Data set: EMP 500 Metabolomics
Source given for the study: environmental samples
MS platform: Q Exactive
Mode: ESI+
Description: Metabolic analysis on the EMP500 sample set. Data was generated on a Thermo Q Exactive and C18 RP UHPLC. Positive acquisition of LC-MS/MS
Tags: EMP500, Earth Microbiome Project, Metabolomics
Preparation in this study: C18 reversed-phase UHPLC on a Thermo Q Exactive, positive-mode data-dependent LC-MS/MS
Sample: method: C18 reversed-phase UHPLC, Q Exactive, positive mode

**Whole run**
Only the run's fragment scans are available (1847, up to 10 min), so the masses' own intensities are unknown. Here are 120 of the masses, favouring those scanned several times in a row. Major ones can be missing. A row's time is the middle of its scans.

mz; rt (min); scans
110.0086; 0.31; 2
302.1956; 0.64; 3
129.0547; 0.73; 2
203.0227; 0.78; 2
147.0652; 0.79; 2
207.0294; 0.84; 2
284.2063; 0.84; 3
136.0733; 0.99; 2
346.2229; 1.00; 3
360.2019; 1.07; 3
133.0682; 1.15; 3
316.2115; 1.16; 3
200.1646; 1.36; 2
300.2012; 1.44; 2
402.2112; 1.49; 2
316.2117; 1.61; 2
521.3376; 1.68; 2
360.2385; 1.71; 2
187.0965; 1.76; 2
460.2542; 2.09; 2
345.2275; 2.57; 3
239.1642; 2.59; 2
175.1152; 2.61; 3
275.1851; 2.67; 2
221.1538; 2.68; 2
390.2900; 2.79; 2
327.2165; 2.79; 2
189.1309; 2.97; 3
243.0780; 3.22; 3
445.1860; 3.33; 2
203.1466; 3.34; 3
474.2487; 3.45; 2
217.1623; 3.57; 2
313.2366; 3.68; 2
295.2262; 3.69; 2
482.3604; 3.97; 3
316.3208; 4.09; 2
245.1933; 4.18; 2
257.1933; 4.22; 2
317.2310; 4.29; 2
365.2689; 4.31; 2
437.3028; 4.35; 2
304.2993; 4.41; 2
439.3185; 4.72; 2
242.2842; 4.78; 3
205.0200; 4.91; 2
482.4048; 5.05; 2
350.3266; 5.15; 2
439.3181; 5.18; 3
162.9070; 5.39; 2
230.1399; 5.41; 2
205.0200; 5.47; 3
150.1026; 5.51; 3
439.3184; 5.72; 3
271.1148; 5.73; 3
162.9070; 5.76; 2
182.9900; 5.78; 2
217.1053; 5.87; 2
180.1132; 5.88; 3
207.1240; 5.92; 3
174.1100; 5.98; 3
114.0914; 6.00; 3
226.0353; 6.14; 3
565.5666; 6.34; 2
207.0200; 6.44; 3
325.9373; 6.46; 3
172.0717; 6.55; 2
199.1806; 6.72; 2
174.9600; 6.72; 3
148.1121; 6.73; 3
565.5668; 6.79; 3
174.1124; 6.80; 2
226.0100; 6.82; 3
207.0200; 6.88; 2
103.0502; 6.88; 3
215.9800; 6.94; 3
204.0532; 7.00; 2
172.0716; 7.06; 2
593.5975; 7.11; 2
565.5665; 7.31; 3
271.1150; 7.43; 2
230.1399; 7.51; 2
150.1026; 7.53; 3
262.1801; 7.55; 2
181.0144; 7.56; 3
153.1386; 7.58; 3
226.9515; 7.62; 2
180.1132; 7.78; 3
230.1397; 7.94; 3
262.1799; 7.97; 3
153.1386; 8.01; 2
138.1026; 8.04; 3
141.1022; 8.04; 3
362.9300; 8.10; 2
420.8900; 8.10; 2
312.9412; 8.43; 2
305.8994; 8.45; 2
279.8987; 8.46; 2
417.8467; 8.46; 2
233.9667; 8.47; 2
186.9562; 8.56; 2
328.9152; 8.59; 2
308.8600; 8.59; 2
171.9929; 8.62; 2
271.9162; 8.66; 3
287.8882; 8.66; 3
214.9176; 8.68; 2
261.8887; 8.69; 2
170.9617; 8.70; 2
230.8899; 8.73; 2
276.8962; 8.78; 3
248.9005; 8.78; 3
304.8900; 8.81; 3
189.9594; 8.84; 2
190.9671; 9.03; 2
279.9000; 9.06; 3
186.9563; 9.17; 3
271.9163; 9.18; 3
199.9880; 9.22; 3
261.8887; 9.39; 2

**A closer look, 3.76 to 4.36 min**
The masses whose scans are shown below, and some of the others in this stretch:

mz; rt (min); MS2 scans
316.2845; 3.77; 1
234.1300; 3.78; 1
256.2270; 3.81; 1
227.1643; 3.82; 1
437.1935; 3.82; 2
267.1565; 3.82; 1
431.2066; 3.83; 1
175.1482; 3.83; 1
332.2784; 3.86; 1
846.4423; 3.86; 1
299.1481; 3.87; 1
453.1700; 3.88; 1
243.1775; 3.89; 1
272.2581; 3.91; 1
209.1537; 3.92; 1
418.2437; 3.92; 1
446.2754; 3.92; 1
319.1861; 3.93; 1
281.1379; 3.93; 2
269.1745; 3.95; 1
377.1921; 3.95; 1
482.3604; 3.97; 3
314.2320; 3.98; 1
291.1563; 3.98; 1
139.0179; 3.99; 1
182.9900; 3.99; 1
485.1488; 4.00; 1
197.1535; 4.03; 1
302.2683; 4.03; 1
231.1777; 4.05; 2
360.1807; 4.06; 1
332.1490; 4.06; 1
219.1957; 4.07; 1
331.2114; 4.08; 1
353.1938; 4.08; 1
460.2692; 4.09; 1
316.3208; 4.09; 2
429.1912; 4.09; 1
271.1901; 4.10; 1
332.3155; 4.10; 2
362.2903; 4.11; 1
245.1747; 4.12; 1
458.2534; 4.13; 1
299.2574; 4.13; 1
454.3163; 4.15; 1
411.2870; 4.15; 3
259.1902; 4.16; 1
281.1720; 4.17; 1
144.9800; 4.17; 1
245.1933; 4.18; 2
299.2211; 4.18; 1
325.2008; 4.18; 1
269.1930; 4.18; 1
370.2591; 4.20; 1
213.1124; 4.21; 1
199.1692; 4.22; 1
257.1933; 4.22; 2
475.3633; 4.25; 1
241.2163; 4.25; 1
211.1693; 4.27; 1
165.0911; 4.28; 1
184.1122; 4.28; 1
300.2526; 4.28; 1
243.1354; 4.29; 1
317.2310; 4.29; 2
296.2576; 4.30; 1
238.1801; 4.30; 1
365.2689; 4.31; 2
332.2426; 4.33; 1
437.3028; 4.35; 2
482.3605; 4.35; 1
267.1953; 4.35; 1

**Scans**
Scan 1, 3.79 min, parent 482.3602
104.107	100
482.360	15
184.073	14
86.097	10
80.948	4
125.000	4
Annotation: Lipid LPC O-16:0 (C24H52NO6P, [M+H]+), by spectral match.
Peak formulas, by exact mass: 86.097: C5H12N+ | 104.107: C5H14NO+ | 125.000: C2H6O4P+ | 184.073: C5H15NO4P+ | 482.360: precursor

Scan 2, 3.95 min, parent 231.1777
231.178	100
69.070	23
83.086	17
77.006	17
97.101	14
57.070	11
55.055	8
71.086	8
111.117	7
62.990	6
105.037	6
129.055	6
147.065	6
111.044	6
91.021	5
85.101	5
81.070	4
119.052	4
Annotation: Likely formula C13H26OS ([M+H]+, ion C13H27OS+).
Peak formulas, by exact mass: 55.055: C4H7+ (C9H20OS lost) | 57.070: C4H9+ (C9H18OS lost) | 62.990: CH3OS+ (C12H24 lost) | 69.070: C5H9+ (C8H18OS lost) | 71.086: C5H11+ (C8H16OS lost) | 77.006: C2H5OS+ (C11H22 lost) | 81.070: C6H9+ | 83.086: C6H11+ (C7H16OS lost) | 85.101: C6H13+ (C7H14OS lost) | 91.021: C3H7OS+ (C10H20 lost) | 97.101: C7H13+ (C6H14OS lost) | 105.037: C4H9OS+ (C9H18 lost) | 111.117: C8H15+ (C5H12OS lost) | 119.052: C5H11OS+ (C8H16 lost) | 231.178: precursor
Ranked candidates for C13H26OS [M+H]+: 1-sulfinyltridecane, CCCCCCCCCCCCC=S=O 11% | none of these 89%

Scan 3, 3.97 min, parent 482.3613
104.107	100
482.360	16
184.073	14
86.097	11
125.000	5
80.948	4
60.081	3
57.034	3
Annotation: Lipid LPC O-16:0 (C24H52NO6P, [M+H]+), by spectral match.
Peak formulas, by exact mass: 60.081: C3H10N+ | 86.097: C5H12N+ | 104.107: C5H14NO+ | 125.000: C2H6O4P+ | 184.073: C5H15NO4P+ | 482.360: precursor

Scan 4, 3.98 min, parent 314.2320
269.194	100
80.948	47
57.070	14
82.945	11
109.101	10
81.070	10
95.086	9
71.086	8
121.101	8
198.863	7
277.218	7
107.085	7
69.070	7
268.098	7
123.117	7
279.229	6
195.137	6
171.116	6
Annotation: Composition C17H32NO4+; not identified further. This scan alone may not settle the call. Much of the strong signal is not assigned to this ion.

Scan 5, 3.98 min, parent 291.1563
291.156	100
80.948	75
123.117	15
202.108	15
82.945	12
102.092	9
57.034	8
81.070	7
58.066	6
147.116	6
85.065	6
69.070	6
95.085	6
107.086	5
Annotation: Best ion formula, uncertain: C15H24NaO4+. This scan alone may not settle the call.

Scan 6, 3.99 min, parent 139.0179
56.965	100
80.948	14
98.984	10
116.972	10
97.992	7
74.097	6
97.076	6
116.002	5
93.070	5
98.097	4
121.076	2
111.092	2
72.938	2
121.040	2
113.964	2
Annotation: Reads as inorganic or metal-containing ion.

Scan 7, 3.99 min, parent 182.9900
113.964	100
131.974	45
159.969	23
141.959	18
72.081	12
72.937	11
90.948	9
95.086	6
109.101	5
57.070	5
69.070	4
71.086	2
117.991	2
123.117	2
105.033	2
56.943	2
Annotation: Reads as inorganic or metal-containing ion.

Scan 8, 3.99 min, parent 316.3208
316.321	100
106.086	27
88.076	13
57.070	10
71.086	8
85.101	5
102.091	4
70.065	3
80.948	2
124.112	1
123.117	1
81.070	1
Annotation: Composition C19H42NO2+; not identified further.
Peak formulas, by exact mass: 57.070: C4H9+ | 71.086: C5H11+ | 85.101: C6H13+ | 316.321: precursor

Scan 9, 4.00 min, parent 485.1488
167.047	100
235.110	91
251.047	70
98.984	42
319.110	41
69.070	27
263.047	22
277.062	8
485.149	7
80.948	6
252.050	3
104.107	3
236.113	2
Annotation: Best ion formula, uncertain: C22H31O8P2+.
Peak formulas, by exact mass: 69.070: C5H9+ | 98.984: H4O4P+ | 167.047: C5H12O4P+ | 235.110: C10H20O4P+ | 251.047: C12H12O4P+ | 263.047: C13H12O4P+ | 277.062: C14H14O4P+ | 319.110: C17H20O4P+ (C5H11O4P lost) | 485.149: precursor
Ranked candidates for C22H30O8P2 [M+H]+: CC1(C)COP(=O)(OCC(C)(C)COP(=O)(Oc2ccccc2)Oc2ccccc2)OC1 (in silico) 19% | none of these 81%

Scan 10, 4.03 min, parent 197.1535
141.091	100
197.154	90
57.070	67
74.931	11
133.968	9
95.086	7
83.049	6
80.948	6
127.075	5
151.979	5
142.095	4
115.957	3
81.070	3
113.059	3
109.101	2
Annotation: Composition C12H21O2+; not identified further.
Peak formulas, by exact mass: 57.070: C4H9+ (C8H12O2 lost) | 83.049: C5H7O+ (C7H14O lost) | 95.086: C7H11+ (C5H10O2 lost) | 127.075: C7H11O2+ (C5H10 lost) | 141.091: C8H13O2+ (C4H8 lost) | 197.154: precursor

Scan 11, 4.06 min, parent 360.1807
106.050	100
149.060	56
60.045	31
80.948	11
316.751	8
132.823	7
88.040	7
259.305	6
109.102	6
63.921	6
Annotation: Likely formula C20H25NO5 ([M+H]+, ion C20H26NO5+). This scan alone may not settle the call.
Peak formulas, by exact mass: 60.045: C2H6NO+ | 88.040: C3H6NO2+ | 106.050: C3H8NO3+ | 109.102: C8H13+ | 149.060: C9H9O2+

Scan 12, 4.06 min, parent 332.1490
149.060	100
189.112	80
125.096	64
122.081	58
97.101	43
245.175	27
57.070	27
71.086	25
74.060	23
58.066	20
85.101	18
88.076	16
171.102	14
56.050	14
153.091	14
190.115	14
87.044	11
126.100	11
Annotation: Likely formula C18H21NO5 ([M+H]+, ion C18H22NO5+).
Peak formulas, by exact mass: 56.050: C3H6N+ | 57.070: C4H9+ | 58.066: C3H8N+ | 71.086: C5H11+ | 74.060: C3H8NO+ | 85.101: C6H13+ | 87.044: C4H7O2+ | 88.076: C4H10NO+ | 97.101: C7H13+ | 122.081: C4H12NO3+ | 125.096: C8H13O+ | 149.060: C9H9O2+ (C9H13NO3 lost) | 153.091: C9H13O2+ (C9H9NO3 lost) | 171.102: C9H15O3+ (C9H7NO2 lost) | 189.112: C9H17O4+ (C9H5NO lost)

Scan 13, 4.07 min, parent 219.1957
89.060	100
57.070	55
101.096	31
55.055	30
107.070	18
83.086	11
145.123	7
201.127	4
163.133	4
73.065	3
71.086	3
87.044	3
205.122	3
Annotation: Likely 1-[2-(2-butoxyethoxy)ethoxy]butane, CCCCOCCOCCOCCCC (C12H26O3, [M+H]+).
Peak formulas, by exact mass: 55.055: C4H7+ | 57.070: C4H9+ from *CCCC | 83.086: C6H11+ | 101.096: C6H13O+ from *CCOCCCC | 107.070: C4H11O3+ (C8H16 lost) | 145.123: C8H17O2+ from *CCOCCOCCCC
Ranked candidates for C12H26O3 [M+H]+: 1-[2-(2-butoxyethoxy)ethoxy]butane, CCCCOCCOCCOCCCC 72% | none of these 28%

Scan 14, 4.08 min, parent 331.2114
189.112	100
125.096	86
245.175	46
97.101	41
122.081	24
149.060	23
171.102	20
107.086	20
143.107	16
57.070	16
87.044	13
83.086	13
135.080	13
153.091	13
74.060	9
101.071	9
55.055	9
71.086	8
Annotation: Likely formula C17H30O6 ([M+H]+, ion C17H31O6+).
Peak formulas, by exact mass: 55.055: C4H7+ | 57.070: C4H9+ | 71.086: C5H11+ | 83.086: C6H11+ | 87.044: C4H7O2+ | 97.101: C7H13+ | 107.086: C8H11+ | 125.096: C8H13O+ | 135.080: C9H11O+ | 143.107: C8H15O2+ (C9H16O4 lost) | 149.060: C9H9O2+ | 153.091: C9H13O2+ (C8H18O4 lost) | 171.102: C9H15O3+ (C8H16O3 lost) | 189.112: C9H17O4+ (C8H14O2 lost) | 245.175: C13H25O4+ (C4H6O2 lost)
Ranked candidates for C17H30O6 [M+H]+: O=C(O)CCCCCCCOC(=O)CCCCCCCC(=O)O (in silico) 10% | none of these 90%

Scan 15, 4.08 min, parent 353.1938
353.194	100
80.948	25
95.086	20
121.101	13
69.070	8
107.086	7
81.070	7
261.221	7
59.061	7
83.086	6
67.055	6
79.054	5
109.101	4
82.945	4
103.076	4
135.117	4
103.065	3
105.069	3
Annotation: Appears at about the same time as scan 14, and together they fit one molecule, C17H30O6, as [M+H]+ there and [M+Na]+ here. So this ion is probably C17H30NaO6+.
Peak formulas, by exact mass: 67.055: C5H7+ | 69.070: C5H9+ | 79.054: C6H7+ | 81.070: C6H9+ | 83.086: C6H11+ | 95.086: C7H11+ | 103.076: C5H11O2+ | 105.069: C8H9+ | 107.086: C8H11+ | 109.101: C8H13+ | 121.101: C9H13+ | 135.117: C10H15+ | 353.194: precursor

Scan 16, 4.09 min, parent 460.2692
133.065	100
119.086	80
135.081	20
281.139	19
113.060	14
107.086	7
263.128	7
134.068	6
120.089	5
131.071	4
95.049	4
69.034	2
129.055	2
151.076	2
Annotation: Likely formula C26H34O6 ([M+NH4]+, ion C26H38NO6+).
Peak formulas, by exact mass: 107.086: C8H11+ | 113.060: C6H9O2+ | 119.086: C9H11+ | 133.065: C9H9O+ | 135.081: C9H11O+ | 263.128: C15H19O4+ (C11H19NO2 lost) | 281.139: C15H21O5+ (C11H17NO lost)

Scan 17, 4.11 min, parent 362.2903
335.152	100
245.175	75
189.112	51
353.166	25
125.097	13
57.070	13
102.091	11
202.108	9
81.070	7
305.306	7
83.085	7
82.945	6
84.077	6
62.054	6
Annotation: Likely formula C19H36O5 ([M+NH4]+, ion C19H40NO5+). This scan alone may not settle the call.
Peak formulas, by exact mass: 57.070: C4H9+ | 81.070: C6H9+ | 83.085: C6H11+ | 125.097: C8H13O+ | 189.112: C9H17O4+ (C10H23NO lost) | 245.175: C13H25O4+ (C6H15NO lost)
Ranked candidates for C19H36O5 [M+NH4]+: methyl 8-(5-octyl-1,2,4-trioxolan-3-yl)octanoate, CCCCCCCCC1OOC(CCCCCCCC(=O)OC)O1 8% | 10-(9-hydroxynonoxy)-10-oxodecanoic acid, O=C(O)CCCCCCCCC(=O)OCCCCCCCCCO 4% | 9-(10-hydroxydecoxy)-9-oxononanoic acid, O=C(O)CCCCCCCC(=O)OCCCCCCCCCCO 3% | none of these 85%

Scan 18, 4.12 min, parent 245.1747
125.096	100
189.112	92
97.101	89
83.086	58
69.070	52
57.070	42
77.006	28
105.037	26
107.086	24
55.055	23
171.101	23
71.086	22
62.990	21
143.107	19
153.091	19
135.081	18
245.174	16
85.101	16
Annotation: Likely formula C13H24O4 ([M+H]+, ion C13H25O4+).
Peak formulas, by exact mass: 55.055: C4H7+ (C9H18O4 lost) | 57.070: C4H9+ (C9H16O4 lost) | 69.070: C5H9+ (C8H16O4 lost) | 71.086: C5H11+ (C8H14O4 lost) | 83.086: C6H11+ (C7H14O4 lost) | 85.101: C6H13+ (C7H12O4 lost) | 97.101: C7H13+ (C6H12O4 lost) | 107.086: C8H11+ | 125.096: C8H13O+ (C5H12O3 lost) | 143.107: C8H15O2+ (C5H10O2 lost) | 171.101: C9H15O3+ (C4H10O lost) | 189.112: C9H17O4+ (C4H8 lost) | 245.174: precursor
Ranked candidates for C13H24O4 [M+H]+: 9-butoxy-9-oxononanoic acid, CCCCOC(=O)CCCCCCCC(=O)O (in silico) 16% | none of these 84%

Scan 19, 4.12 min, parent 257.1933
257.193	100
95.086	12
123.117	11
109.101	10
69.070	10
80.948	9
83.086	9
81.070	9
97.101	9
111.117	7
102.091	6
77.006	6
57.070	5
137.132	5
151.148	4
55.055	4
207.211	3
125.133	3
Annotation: Small ions: 151.148 C11H19+, 137.132 C10H17+, 125.133 C9H17+, 123.117 C9H15+, 111.117 C8H15+, 109.101 C8H13+, 97.101 C7H13+, 95.086 C7H11+, 83.086 C6H11+, 81.070 C6H9+, 69.070 C5H9+, 57.070 C4H9+, 55.055 C4H7+.

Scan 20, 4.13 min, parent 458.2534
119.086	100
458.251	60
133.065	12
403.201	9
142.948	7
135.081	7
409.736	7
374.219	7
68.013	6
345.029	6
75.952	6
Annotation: Small ions: 135.081 C9H11O+, 119.086 C9H11+, 68.013 C3H2NO+. Ranked ion formulas (unconfirmed): C26H36NO6+ 0.46.

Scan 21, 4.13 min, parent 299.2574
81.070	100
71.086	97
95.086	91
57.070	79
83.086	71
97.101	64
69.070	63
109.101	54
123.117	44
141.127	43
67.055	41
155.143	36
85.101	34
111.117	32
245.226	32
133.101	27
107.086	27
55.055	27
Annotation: Likely formula C18H34O3 ([M+H]+, ion C18H35O3+). Class: Fatty Acyls.
Peak formulas, by exact mass: 55.055: C4H7+ | 57.070: C4H9+ | 67.055: C5H7+ | 69.070: C5H9+ | 71.086: C5H11+ | 81.070: C6H9+ | 83.086: C6H11+ | 85.101: C6H13+ | 95.086: C7H11+ | 97.101: C7H13+ | 107.086: C8H11+ | 109.101: C8H13+ (C10H22O3 lost) | 111.117: C8H15+ (C10H20O3 lost) | 123.117: C9H15+ (C9H20O3 lost) | 133.101: C10H13+ | 141.127: C9H17O+ (C9H18O2 lost) | 155.143: C10H19O+ (C8H16O2 lost) | 245.226: C18H29+ (3 H2O lost)

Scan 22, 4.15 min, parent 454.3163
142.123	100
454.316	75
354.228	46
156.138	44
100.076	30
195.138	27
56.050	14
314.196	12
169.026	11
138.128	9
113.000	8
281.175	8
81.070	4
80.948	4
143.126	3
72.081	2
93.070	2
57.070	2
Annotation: Likely formula C25H43NO6 ([M+H]+, ion C25H44NO6+).
Peak formulas, by exact mass: 56.050: C3H6N+ | 81.070: C6H9+ | 100.076: C5H10NO+ | 138.128: C9H16N+ | 142.123: C8H16NO+ | 156.138: C9H18NO+ | 195.138: C12H19O2+ | 281.175: C16H25O4+ (C9H19NO2 lost) | 314.196: C16H28NO5+ (C9H16O lost) | 354.228: C19H32NO5+ (C6H12O lost) | 454.316: precursor

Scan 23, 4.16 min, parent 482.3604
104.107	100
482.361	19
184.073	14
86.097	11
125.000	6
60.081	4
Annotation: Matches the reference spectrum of LPC O-16:0: C24H52NO6P, ion [M+H]+.
Peak formulas, by exact mass: 60.081: C3H10N+ | 86.097: C5H12N+ | 104.107: C5H14NO+ | 125.000: C2H6O4P+ | 184.073: C5H15NO4P+ | 482.361: precursor

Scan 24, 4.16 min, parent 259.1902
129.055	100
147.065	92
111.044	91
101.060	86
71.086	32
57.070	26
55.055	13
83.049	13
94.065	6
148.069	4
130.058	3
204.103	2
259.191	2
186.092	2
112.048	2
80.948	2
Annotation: [M+H]+ of C14H26O4; probably Mono(2-ethylhexyl) adipate, CCCCC(CC)COC(=O)CCCCC(=O)O or a near isomer.
Peak formulas, by exact mass: 55.055: C4H7+ | 57.070: C4H9+ | 71.086: C5H11+ (C9H16O4 lost) | 83.049: C5H7O+ (C9H20O3 lost) | 101.060: C5H9O2+ (C9H18O2 lost) | 111.044: C6H7O2+ | 129.055: C6H9O3+ (C8H18O lost) | 147.065: C6H11O4+ (C8H16 lost) | 259.191: precursor
Ranked candidates for C14H26O4 [M+H]+: Mono(2-ethylhexyl) adipate, CCCCC(CC)COC(=O)CCCCC(=O)O 40% | Diisobutyl adipate, CC(C)COC(=O)CCCCC(=O)OCC(C)C 4% | none of these 56%

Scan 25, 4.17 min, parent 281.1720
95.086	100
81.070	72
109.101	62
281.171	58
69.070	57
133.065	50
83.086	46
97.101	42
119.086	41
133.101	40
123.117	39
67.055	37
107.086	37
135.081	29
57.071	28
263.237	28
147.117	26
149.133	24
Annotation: Elutes with scan 24, and together they fit one molecule, C14H26O4, as [M+H]+ there and [M+Na]+ here. So this ion is probably C14H26NaO4+.
Peak formulas, by exact mass: 57.071: C4H9+ | 67.055: C5H7+ | 69.070: C5H9+ | 81.070: C6H9+ | 83.086: C6H11+ (C8H15NaO4 lost) | 95.086: C7H11+ (C7H15NaO4 lost) | 97.101: C7H13+ (C7H13NaO4 lost) | 107.086: C8H11+ | 109.101: C8H13+ (C6H13NaO4 lost) | 119.086: C9H11+ | 123.117: C9H15+ (C5H11NaO4 lost) | 133.065: C9H9O+ | 133.101: C10H13+ | 135.081: C9H11O+ | 147.117: C11H15+ | 149.133: C11H17+ | 281.171: precursor
Ranked candidates for C14H26O4 [M+Na]+: Tetradecanedioic acid, O=C(O)CCCCCCCCCCCCC(=O)O 12% | none of these 88%

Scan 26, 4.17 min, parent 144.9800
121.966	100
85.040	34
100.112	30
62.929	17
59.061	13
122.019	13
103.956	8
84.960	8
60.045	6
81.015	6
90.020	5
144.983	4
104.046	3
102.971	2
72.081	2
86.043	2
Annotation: Not annotated.

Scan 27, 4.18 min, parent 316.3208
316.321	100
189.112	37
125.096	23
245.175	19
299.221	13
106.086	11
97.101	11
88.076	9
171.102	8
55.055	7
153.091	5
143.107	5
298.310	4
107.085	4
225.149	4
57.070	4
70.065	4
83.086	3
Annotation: Composition C19H42NO2+; not identified further. This scan alone may not settle the call.

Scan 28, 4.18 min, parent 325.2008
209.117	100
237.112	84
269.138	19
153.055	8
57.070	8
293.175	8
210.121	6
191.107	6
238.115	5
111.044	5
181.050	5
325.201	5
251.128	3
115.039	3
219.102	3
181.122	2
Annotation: Likely formula C18H28O5 ([M+H]+, ion C18H29O5+).
Peak formulas, by exact mass: 57.070: C4H9+ | 111.044: C6H7O2+ | 153.055: C8H9O3+ (C10H20O2 lost) | 181.050: C9H9O4+ (C9H20O lost) | 191.107: C12H15O2+ (C6H14O3 lost) | 209.117: C12H17O3+ (C6H12O2 lost) | 237.112: C13H17O4+ (C5H12O lost) | 269.138: C14H21O5+ (C4H8 lost) | 293.175: C17H25O4+ (CH4O lost) | 325.201: precursor

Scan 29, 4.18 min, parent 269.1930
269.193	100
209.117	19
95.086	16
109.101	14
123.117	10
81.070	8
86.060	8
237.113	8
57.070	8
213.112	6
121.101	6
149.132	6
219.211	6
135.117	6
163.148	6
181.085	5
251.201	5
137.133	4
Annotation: Small ions: 163.148 C12H19+, 149.132 C11H17+, 137.133 C10H17+, 135.117 C10H15+, 123.117 C9H15+, 121.101 C9H13+, 109.101 C8H13+, 95.086 C7H11+, 86.060 C4H8NO+, 81.070 C6H9+, 57.070 C4H9+.

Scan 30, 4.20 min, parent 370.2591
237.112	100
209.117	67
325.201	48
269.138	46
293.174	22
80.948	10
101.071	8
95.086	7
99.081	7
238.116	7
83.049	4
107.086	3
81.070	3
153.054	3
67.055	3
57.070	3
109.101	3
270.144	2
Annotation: Best ion formula, uncertain: C20H36NO5+.
Peak formulas, by exact mass: 95.086: C7H11+ | 99.081: C6H11O+ | 209.117: C12H17O3+ (C8H19NO2 lost) | 269.138: C14H21O5+ (C6H15N lost) | 293.174: C17H25O4+ | 325.201: C18H29O5+ (C2H7N lost)

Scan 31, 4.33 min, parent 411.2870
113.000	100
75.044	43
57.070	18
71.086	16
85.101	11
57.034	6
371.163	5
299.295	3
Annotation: [M+H]+ of C20H43O6P; a weak lead is mlpa(O-16:0), CCCCCCCCCCCCCCCCOCC(O)COP(=O)(O)OC or something close to it.
Peak formulas, by exact mass: 57.034: C3H5O+ | 57.070: C4H9+ | 71.086: C5H11+ | 75.044: C3H7O2+ | 85.101: C6H13+ | 113.000: CH6O4P+

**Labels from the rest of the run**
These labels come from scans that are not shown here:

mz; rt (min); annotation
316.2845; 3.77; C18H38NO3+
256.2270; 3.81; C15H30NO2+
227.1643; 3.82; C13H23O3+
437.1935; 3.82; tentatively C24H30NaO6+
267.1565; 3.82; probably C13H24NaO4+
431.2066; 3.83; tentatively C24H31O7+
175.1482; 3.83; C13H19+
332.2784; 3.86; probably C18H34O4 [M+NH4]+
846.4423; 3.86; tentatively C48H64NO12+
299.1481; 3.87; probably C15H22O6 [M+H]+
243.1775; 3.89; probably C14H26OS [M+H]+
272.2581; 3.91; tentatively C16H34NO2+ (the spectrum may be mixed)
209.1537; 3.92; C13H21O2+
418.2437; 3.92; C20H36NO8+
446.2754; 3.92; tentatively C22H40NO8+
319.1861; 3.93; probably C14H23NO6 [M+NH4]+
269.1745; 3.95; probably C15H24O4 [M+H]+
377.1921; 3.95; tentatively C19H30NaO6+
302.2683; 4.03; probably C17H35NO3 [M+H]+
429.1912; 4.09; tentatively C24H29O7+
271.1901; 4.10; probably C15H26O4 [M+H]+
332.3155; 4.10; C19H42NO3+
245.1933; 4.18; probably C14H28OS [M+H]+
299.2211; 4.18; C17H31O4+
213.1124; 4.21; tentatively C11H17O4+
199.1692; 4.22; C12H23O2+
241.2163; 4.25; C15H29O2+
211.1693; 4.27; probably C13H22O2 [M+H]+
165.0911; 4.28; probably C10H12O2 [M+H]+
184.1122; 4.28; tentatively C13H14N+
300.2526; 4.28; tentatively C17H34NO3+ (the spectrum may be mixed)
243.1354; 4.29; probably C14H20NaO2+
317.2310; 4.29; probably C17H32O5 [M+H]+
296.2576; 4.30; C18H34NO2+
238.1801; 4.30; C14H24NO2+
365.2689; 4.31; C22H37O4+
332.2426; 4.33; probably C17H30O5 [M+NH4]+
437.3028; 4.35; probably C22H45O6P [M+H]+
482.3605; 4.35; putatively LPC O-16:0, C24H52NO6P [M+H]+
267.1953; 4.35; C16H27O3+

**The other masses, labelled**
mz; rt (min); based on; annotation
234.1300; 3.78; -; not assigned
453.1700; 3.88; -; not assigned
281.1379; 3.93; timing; probably [M+H-H2O]+ of the molecule that gives 299.1481 (C15H22O6)
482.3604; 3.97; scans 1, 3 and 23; putatively LPC O-16:0, C24H52NO6P [M+H]+
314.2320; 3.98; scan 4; probably C17H32NO4+ (the spectrum may be mixed)
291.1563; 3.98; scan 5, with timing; probably [M+Na]+ of the molecule that gives 269.1745 (C15H24O4)
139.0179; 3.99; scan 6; probably an inorganic or metal-containing ion
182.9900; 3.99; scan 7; probably an inorganic or metal-containing ion
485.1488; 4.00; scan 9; tentatively C22H31O8P2+
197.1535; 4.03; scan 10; C12H21O2+
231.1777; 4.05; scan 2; probably C13H26OS [M+H]+
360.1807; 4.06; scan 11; probably C20H25NO5 [M+H]+
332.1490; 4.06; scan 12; probably C18H21NO5 [M+H]+
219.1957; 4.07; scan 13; likely 1-[2-(2-butoxyethoxy)ethoxy]butane, C12H26O3 [M+H]+, usually a lab contaminant
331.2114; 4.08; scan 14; probably C17H30O6 [M+H]+
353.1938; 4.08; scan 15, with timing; probably [M+Na]+ of the molecule that gives 331.2114 (C17H30O6)
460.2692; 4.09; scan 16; probably C26H34O6 [M+NH4]+
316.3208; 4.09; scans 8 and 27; C19H42NO2+
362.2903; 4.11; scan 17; probably C19H36O5 [M+NH4]+
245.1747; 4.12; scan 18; probably C13H24O4 [M+H]+
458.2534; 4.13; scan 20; not assigned
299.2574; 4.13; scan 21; probably C18H34O3 [M+H]+
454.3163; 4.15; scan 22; probably C25H43NO6 [M+H]+
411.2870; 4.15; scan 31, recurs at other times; tentatively mlpa(O-16:0) or an isomer, C20H43O6P [M+H]+ (perhaps background, or a peak's tail)
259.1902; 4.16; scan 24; likely Mono(2-ethylhexyl) adipate or an isomer, C14H26O4 [M+H]+, usually a lab contaminant
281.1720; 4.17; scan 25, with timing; probably [M+Na]+ of the molecule that gives 259.1902 (likely Mono(2-ethylhexyl) adipate or an isomer), usually a lab contaminant
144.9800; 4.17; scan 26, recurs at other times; not assigned (perhaps background, or a peak's tail)
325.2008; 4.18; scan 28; probably C18H28O5 [M+H]+
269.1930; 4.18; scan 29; not assigned
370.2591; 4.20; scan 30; tentatively C20H36NO5+
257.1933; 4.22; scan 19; not assigned
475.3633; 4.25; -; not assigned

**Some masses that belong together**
- At 3.87 min, 2 masses probably come from one molecule, C15H22O6: 299.1481 [M+H]+ and 281.1379 [M+H-H2O]+.
- At 3.95 min, 2 masses probably come from one molecule, C15H24O4: 269.1745 [M+H]+ and 291.1563 [M+Na]+.
- At 4.08 min, 2 masses probably come from one molecule, C17H30O6: 331.2114 [M+H]+ and 353.1938 [M+Na]+.
- At 4.16 min, 2 masses probably come from one molecule, likely Mono(2-ethylhexyl) adipate or an isomer (C14H26O4), usually a lab contaminant: 259.1902 [M+H]+ and 281.1720 [M+Na]+.